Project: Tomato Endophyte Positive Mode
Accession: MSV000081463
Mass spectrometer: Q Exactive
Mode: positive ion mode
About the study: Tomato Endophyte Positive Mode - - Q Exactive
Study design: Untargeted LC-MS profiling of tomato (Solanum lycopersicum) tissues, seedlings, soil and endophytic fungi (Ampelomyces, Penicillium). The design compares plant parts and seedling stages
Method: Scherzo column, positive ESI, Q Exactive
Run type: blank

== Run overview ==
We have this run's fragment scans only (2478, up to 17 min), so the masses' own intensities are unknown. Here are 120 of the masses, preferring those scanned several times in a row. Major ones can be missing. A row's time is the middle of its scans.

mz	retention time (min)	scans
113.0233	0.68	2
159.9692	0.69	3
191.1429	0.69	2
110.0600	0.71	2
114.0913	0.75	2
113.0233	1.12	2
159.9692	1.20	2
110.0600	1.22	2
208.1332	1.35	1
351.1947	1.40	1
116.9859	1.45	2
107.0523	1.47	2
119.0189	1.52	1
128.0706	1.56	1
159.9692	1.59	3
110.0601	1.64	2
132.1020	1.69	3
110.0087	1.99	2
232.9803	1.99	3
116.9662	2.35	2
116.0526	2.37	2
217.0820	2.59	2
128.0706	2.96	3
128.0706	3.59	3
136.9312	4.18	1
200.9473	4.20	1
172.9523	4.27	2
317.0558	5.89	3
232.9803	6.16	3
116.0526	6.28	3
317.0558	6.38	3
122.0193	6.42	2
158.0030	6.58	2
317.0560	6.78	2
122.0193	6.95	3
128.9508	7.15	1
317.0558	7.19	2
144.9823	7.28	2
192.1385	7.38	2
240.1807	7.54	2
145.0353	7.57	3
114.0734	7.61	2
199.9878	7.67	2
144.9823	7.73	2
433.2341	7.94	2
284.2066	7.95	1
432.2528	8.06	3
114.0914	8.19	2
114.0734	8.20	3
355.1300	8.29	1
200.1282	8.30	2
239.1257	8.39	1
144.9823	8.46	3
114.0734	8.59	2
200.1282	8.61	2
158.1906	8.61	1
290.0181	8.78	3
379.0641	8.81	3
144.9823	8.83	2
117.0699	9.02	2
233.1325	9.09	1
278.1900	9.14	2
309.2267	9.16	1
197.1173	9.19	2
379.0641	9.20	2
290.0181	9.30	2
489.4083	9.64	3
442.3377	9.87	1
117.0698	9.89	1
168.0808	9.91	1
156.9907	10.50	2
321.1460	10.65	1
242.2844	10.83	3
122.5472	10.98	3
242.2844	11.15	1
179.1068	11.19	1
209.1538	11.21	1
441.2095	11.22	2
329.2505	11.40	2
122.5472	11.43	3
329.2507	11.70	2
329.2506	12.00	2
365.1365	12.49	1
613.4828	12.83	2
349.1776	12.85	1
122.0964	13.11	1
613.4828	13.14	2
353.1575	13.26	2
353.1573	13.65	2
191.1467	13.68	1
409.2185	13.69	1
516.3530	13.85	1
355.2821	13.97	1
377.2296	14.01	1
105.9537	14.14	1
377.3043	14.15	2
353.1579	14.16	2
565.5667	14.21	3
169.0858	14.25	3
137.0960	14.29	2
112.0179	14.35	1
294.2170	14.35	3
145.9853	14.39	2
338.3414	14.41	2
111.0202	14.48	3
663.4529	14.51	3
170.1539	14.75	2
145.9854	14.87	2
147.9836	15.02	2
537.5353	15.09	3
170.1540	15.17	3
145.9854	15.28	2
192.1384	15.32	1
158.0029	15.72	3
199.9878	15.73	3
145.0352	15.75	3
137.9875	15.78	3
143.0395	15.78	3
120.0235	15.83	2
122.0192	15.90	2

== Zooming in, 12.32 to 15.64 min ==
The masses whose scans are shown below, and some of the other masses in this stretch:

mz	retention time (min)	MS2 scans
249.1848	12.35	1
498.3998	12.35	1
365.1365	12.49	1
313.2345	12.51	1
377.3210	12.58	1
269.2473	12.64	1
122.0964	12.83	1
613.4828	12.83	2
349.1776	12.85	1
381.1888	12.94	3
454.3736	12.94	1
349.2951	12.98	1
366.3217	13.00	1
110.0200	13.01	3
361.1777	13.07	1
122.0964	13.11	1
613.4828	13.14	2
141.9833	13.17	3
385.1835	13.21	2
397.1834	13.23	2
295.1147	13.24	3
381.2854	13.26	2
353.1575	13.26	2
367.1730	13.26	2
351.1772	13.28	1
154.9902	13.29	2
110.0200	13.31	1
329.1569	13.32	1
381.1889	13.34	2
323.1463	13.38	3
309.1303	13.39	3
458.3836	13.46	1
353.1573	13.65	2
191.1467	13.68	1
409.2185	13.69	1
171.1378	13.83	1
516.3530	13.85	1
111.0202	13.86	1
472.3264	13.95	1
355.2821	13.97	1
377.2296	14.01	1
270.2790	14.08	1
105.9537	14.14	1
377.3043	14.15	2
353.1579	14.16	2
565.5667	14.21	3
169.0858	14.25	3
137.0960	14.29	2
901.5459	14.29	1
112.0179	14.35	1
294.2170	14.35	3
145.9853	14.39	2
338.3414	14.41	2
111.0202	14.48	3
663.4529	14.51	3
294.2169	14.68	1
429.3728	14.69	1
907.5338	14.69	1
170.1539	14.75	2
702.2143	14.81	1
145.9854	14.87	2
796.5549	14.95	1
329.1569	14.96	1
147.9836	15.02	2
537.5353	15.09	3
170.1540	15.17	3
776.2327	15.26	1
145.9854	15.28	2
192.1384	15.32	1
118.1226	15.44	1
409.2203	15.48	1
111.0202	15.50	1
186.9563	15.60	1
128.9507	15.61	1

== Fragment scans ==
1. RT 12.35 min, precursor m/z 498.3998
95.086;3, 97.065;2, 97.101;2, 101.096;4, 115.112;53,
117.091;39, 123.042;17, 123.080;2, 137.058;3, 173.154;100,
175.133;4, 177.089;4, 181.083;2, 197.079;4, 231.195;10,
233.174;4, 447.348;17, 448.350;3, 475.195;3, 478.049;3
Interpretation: Peaks explained: 173.154 C10H21O2+, 115.112 C7H15O+. C25H56NO8+; most likely C25H52O8 as [M+NH4]+. No structure assigned. Likely class: Organooxygen compounds.

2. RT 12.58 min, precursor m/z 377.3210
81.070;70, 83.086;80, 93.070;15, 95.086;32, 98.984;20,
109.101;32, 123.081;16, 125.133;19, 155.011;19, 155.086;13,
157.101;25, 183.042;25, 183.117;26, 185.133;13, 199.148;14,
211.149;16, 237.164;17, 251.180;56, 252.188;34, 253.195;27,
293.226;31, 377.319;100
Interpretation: Assigned ions: 83.086 C6H11+, 81.070 C6H9+. The ion is C28H41+. Likely class: Steroids and steroid derivatives.
Structure candidates, most likely first:
  CC(C)C(C)C=CC(C)C1CCC2C3=CC=C4C=CCCC4(C)C3=CCC21C as [M+H]+, p=0.10
  1alpha-hydroxyvitamin D2, C=C1C(=CC=C2CCCC3(C)C2CCC3C(C)C=CC(C)C(C)C)CC(O)CC1O as [M+H-2H2O]+, p=0.03
  not listed, p=0.87

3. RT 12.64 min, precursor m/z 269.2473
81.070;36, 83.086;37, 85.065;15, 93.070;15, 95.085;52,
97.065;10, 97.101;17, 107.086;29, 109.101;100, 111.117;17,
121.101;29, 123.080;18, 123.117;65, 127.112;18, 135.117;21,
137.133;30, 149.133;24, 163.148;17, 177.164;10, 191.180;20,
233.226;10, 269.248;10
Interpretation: Peaks explained: 123.117 C9H15+, 109.101 C8H13+, 95.085 C7H11+. C17H33O2+; most likely C17H32O2 as [M+H]+. No structure assigned.

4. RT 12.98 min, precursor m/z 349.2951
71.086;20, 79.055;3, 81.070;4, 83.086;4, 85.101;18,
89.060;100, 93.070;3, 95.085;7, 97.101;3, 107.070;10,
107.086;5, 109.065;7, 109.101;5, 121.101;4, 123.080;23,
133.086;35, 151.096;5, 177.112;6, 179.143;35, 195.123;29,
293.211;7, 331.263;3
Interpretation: Fragment formulas: 195.123 C8H19O5+, 179.143 C12H19O+, 123.080 C8H11O+, 107.070 C4H11O3+, 85.101 C6H13+, 71.086 C5H11+. C19H41O5+; most likely C19H40O5 as [M+H]+. No structure assigned. Likely class: Organooxygen compounds.
Structure candidates for C19H40O5 [M+H]+, most likely first:
  2-[2-[2-(2-undecoxyethoxy)ethoxy]ethoxy]ethanol, CCCCCCCCCCCOCCOCCOCCOCCO, p=0.47
  not listed, p=0.53

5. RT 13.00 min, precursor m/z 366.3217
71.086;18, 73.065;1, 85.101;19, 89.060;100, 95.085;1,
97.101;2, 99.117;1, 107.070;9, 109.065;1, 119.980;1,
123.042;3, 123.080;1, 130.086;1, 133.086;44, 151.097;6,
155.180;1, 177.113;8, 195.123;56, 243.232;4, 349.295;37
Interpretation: Comes out with scan 4, and the two masses fit one molecule, C19H40O5, as [M+H]+ there and [M+NH4]+ here. So this ion is probably C19H44NO5+.
Structure candidates for C19H40O5 [M+NH4]+, most likely first:
  2-[2-[2-(2-undecoxyethoxy)ethoxy]ethoxy]ethanol, CCCCCCCCCCCOCCOCCOCCOCCO, p=0.49
  not listed, p=0.51

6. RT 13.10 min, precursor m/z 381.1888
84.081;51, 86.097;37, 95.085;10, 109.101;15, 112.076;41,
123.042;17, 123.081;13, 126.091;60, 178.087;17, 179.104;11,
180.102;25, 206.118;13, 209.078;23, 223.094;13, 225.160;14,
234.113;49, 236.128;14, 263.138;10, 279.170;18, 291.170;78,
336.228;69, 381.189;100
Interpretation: Fragments with one fitting formula: 126.091 C7H12NO+, 112.076 C6H10NO+, 109.101 C8H13+, 86.097 C5H12N+, 84.081 C5H10N+. Commonly read as 86.097 (leucine or isoleucine immonium), 84.081 (lysine or pipecolate immonium), though other structures fit. No formula scored well. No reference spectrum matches.

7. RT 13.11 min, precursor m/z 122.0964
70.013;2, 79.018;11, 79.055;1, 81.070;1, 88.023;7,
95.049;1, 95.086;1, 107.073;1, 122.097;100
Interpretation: Ion formula probably C8H12N+. This spectrum alone may not be enough to confirm it.

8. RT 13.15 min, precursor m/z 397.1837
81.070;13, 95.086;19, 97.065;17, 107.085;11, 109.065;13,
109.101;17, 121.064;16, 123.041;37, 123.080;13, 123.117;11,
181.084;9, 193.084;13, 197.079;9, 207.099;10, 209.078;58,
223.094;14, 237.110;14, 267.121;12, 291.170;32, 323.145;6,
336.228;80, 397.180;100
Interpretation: Fragments with one fitting formula: 123.080 C8H11O+, 109.101 C8H13+, 109.065 C7H9O+, 97.065 C6H9O+, 95.086 C7H11+. No formula scored well. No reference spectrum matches.

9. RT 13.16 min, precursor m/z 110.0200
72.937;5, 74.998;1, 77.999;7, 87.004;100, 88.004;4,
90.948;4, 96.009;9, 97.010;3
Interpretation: Reads as inorganic or metal-containing ion.

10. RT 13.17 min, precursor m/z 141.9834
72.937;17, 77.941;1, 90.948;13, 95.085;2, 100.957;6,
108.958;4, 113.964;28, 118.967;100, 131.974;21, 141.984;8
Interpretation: Reads as inorganic or metal-containing ion.

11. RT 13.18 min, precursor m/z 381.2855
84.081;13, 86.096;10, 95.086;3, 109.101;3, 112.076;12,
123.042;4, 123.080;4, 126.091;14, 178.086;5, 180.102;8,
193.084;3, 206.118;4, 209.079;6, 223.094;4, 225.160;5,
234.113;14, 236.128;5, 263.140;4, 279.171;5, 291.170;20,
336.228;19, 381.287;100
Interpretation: Losses from the precursor: C2H7N to 336.228. Fragments with one fitting formula: 126.091 C7H12NO+, 123.080 C8H11O+, 112.076 C6H10NO+, 86.096 C5H12N+, 84.081 C5H10N+. Commonly read as 86.096 (leucine or isoleucine immonium), 84.081 (lysine or pipecolate immonium), though other structures fit. No formula scored well. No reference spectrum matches.

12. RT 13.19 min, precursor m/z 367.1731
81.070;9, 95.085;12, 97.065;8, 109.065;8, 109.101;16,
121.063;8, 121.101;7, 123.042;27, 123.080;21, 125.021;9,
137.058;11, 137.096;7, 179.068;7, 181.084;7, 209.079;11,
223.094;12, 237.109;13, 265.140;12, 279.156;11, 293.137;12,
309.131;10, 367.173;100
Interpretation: Assigned ions: 123.080 C8H11O+, 123.042 C5H8NaO2+, 109.101 C8H13+. C17H28NaO7+; most likely C17H28O7 as [M+Na]+. No structure assigned.

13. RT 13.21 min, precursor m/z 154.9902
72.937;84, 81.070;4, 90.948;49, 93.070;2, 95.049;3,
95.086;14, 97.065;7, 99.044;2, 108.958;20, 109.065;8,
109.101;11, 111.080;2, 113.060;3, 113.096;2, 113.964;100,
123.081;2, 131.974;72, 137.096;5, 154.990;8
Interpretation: Reads as inorganic or metal-containing ion.

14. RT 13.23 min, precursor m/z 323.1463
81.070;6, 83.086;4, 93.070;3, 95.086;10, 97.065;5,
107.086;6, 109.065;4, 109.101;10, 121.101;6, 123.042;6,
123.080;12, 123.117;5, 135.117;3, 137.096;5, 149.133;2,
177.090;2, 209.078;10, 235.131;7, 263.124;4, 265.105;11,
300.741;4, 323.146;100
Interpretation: Losses from the precursor: C2H4O2 to 263.124. Fragment formulas: 265.105 C12H18NaO5+, 235.131 C12H20NaO3+, 209.078 C9H14NaO4+, 123.080 C8H11O+, 109.101 C8H13+, 95.086 C7H11+. C15H24NaO6+; most likely C15H24O6 as [M+Na]+. No structure assigned.

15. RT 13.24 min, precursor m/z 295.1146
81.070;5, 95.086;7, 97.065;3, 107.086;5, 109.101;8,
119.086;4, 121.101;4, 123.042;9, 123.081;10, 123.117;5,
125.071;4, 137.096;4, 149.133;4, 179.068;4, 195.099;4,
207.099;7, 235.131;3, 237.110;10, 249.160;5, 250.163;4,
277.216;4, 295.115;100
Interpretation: Ion formula probably C13H20NaO6+. This scan alone may not settle the call.

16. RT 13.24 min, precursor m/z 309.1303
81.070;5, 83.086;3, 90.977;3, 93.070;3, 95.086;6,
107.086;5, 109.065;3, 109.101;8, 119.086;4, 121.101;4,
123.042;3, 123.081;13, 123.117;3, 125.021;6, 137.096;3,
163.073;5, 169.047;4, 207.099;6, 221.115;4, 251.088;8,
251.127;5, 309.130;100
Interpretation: Losses from the precursor: C6H10O4 to 163.073. Fragments with one fitting formula: 123.081 C8H11O+, 109.101 C8H13+, 107.086 C8H11+, 95.086 C7H11+, 81.070 C6H9+. No formula scored well. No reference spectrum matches.

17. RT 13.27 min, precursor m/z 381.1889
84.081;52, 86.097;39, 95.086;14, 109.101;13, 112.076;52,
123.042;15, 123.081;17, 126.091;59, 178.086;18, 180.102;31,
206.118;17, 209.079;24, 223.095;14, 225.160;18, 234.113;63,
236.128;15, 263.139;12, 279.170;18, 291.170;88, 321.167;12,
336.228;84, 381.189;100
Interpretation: Fragments with one fitting formula: 126.091 C7H12NO+, 123.081 C8H11O+, 112.076 C6H10NO+, 86.097 C5H12N+, 84.081 C5H10N+. Commonly read as 86.097 (leucine or isoleucine immonium), 84.081 (lysine or pipecolate immonium), though other structures fit. No formula scored well. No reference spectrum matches.

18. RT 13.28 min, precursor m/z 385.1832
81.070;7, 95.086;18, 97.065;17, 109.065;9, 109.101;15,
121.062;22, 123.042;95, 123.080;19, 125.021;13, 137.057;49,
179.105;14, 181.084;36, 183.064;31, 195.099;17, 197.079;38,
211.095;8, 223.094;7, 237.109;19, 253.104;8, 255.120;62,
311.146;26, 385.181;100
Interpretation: Fragments with one fitting formula: 123.080 C8H11O+, 109.101 C8H13+, 109.065 C7H9O+, 97.065 C6H9O+, 95.086 C7H11+. Ranked ion formulas (unconfirmed): C17H30NaO8+, score 0.27. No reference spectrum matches.

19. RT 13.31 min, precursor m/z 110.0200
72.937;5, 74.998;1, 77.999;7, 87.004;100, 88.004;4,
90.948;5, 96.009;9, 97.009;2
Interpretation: Reads as inorganic or metal-containing ion.

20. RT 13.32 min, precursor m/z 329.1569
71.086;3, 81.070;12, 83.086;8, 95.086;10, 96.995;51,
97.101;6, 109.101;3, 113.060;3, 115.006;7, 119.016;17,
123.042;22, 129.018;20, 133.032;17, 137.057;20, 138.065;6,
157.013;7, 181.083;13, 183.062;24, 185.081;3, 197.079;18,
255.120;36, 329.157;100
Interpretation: Ion formula probably C14H26NaO7+. This ion alone may not settle the call.

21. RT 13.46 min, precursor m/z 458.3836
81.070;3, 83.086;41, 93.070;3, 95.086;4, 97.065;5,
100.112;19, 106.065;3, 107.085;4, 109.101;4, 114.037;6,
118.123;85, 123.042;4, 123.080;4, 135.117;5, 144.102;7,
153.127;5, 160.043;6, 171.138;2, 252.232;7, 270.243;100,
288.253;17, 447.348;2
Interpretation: Fragments: 270.243 C16H32NO2+, 118.123 C6H16NO+. C26H52NO5+; most likely C26H51NO5 as [M+H]+. No structure assigned. Likely class: Fatty Acyls.

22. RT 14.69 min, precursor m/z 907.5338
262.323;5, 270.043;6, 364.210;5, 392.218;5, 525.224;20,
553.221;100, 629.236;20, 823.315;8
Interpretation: Fragment formulas: 629.236 C35H34N4NaO6+, 553.221 C33H30N4NaO3+, 525.224 C31H34NaO6+, 392.218 C20H30N3O5+. Ion formula probably C55H72N4NaO6+.

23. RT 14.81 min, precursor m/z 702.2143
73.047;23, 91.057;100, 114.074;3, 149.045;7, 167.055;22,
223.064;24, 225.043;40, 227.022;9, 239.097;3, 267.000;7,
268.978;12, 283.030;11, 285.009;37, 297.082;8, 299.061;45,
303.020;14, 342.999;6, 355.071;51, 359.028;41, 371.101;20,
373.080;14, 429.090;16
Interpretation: Reads as siloxane background ion.

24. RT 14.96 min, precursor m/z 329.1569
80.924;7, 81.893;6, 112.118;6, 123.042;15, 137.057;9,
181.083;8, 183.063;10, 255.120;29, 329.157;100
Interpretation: Ion formula probably C14H26NaO7+. This scan alone may not settle the call.

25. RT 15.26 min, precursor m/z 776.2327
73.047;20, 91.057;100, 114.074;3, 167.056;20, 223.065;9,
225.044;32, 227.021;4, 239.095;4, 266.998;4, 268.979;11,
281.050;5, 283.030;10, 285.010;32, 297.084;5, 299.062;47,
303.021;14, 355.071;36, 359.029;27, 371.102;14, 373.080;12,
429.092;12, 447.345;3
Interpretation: Reads as siloxane background ion.

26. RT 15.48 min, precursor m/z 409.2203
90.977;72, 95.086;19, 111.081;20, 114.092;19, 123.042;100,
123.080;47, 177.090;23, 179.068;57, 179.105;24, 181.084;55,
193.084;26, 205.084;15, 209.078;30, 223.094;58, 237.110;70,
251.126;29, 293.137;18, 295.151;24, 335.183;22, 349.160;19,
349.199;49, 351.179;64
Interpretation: Losses from the precursor: C2H4O2 to 349.199. Fragments with one fitting formula: 123.080 C8H11O+, 114.092 C6H12NO+, 111.081 C7H11O+, 95.086 C7H11+. No formula scored well. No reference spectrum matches.

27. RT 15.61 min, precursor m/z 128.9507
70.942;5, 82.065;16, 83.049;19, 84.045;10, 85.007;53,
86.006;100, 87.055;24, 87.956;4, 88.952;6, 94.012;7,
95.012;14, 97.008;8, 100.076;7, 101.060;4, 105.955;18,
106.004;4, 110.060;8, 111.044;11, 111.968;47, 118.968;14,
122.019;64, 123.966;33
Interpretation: No formula scored well. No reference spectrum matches.

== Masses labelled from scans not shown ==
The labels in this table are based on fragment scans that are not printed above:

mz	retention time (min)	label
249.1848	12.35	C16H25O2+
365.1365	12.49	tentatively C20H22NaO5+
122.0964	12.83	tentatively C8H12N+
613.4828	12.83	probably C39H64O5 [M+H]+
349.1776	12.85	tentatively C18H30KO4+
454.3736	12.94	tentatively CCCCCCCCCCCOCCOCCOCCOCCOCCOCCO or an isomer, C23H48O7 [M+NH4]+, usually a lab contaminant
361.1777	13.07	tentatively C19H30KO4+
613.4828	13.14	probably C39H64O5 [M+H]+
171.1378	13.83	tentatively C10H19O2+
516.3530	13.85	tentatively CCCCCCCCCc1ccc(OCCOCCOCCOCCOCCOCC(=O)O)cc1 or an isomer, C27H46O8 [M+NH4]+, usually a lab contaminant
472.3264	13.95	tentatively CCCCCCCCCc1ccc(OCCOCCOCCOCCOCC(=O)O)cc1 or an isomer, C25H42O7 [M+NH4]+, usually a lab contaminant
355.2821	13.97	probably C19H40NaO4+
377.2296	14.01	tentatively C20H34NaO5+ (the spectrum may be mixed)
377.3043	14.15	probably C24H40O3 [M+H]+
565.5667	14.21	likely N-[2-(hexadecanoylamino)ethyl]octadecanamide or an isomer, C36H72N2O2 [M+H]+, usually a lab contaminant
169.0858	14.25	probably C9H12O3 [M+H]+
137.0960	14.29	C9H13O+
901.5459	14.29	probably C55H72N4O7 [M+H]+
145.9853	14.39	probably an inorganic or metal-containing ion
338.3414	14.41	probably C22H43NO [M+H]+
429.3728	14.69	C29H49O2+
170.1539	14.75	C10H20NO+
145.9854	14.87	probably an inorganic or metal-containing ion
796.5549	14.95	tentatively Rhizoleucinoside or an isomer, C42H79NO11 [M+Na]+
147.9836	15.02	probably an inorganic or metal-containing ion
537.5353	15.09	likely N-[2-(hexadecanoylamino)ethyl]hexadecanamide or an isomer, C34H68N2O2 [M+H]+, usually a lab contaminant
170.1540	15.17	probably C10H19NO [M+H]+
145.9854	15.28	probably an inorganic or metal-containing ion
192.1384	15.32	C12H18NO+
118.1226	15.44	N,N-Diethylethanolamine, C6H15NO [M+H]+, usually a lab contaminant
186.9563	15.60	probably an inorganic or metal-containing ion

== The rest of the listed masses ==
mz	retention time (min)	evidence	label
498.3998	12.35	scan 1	probably C25H52O8 [M+NH4]+
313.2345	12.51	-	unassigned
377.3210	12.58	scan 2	C28H41+
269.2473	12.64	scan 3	probably C17H32O2 [M+H]+
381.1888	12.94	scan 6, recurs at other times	unassigned (perhaps background, or a peak's tail)
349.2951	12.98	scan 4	probably C19H40O5 [M+H]+
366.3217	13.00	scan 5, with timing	probably [M+NH4]+ of the molecule that gives 349.2951 (C19H40O5)
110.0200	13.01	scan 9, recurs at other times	probably an inorganic or metal-containing ion (perhaps background, or a peak's tail)
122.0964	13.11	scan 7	tentatively C8H12N+
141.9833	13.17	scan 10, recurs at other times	probably an inorganic or metal-containing ion (perhaps background, or a peak's tail)
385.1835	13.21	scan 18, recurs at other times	unassigned (perhaps background, or a peak's tail)
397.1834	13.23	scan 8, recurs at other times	unassigned (perhaps background, or a peak's tail)
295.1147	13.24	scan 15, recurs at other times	tentatively C13H20NaO6+ (perhaps background, or a peak's tail)
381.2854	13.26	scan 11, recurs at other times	unassigned (perhaps background, or a peak's tail)
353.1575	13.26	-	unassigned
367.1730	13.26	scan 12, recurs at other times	probably C17H28O7 [M+Na]+ (perhaps background, or a peak's tail)
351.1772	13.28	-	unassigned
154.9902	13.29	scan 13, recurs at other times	probably an inorganic or metal-containing ion (perhaps background, or a peak's tail)
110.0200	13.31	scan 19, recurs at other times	probably an inorganic or metal-containing ion (perhaps background, or a peak's tail)
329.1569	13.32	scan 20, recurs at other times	tentatively C14H26NaO7+ (perhaps background, or a peak's tail)
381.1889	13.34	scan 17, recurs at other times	unassigned (perhaps background, or a peak's tail)
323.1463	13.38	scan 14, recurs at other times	probably C15H24O6 [M+Na]+ (perhaps background, or a peak's tail)
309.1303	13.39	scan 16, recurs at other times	unassigned (perhaps background, or a peak's tail)
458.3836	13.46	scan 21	probably C26H51NO5 [M+H]+
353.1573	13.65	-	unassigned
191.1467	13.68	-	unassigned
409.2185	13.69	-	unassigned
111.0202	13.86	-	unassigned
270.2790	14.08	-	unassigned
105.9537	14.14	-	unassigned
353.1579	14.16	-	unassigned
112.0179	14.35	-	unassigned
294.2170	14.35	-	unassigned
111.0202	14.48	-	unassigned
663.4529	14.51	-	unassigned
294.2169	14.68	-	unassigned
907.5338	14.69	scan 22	tentatively C55H72N4NaO6+
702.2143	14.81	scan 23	probably a siloxane background ion
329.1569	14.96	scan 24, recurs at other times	tentatively C14H26NaO7+ (perhaps background, or a peak's tail)
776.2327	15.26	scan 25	probably a siloxane background ion
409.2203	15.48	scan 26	unassigned
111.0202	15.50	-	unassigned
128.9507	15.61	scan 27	unassigned

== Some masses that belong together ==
- At 12.98 min, 2 masses probably come from one molecule, C19H40O5: 349.2951 [M+H]+ and 366.3217 [M+NH4]+.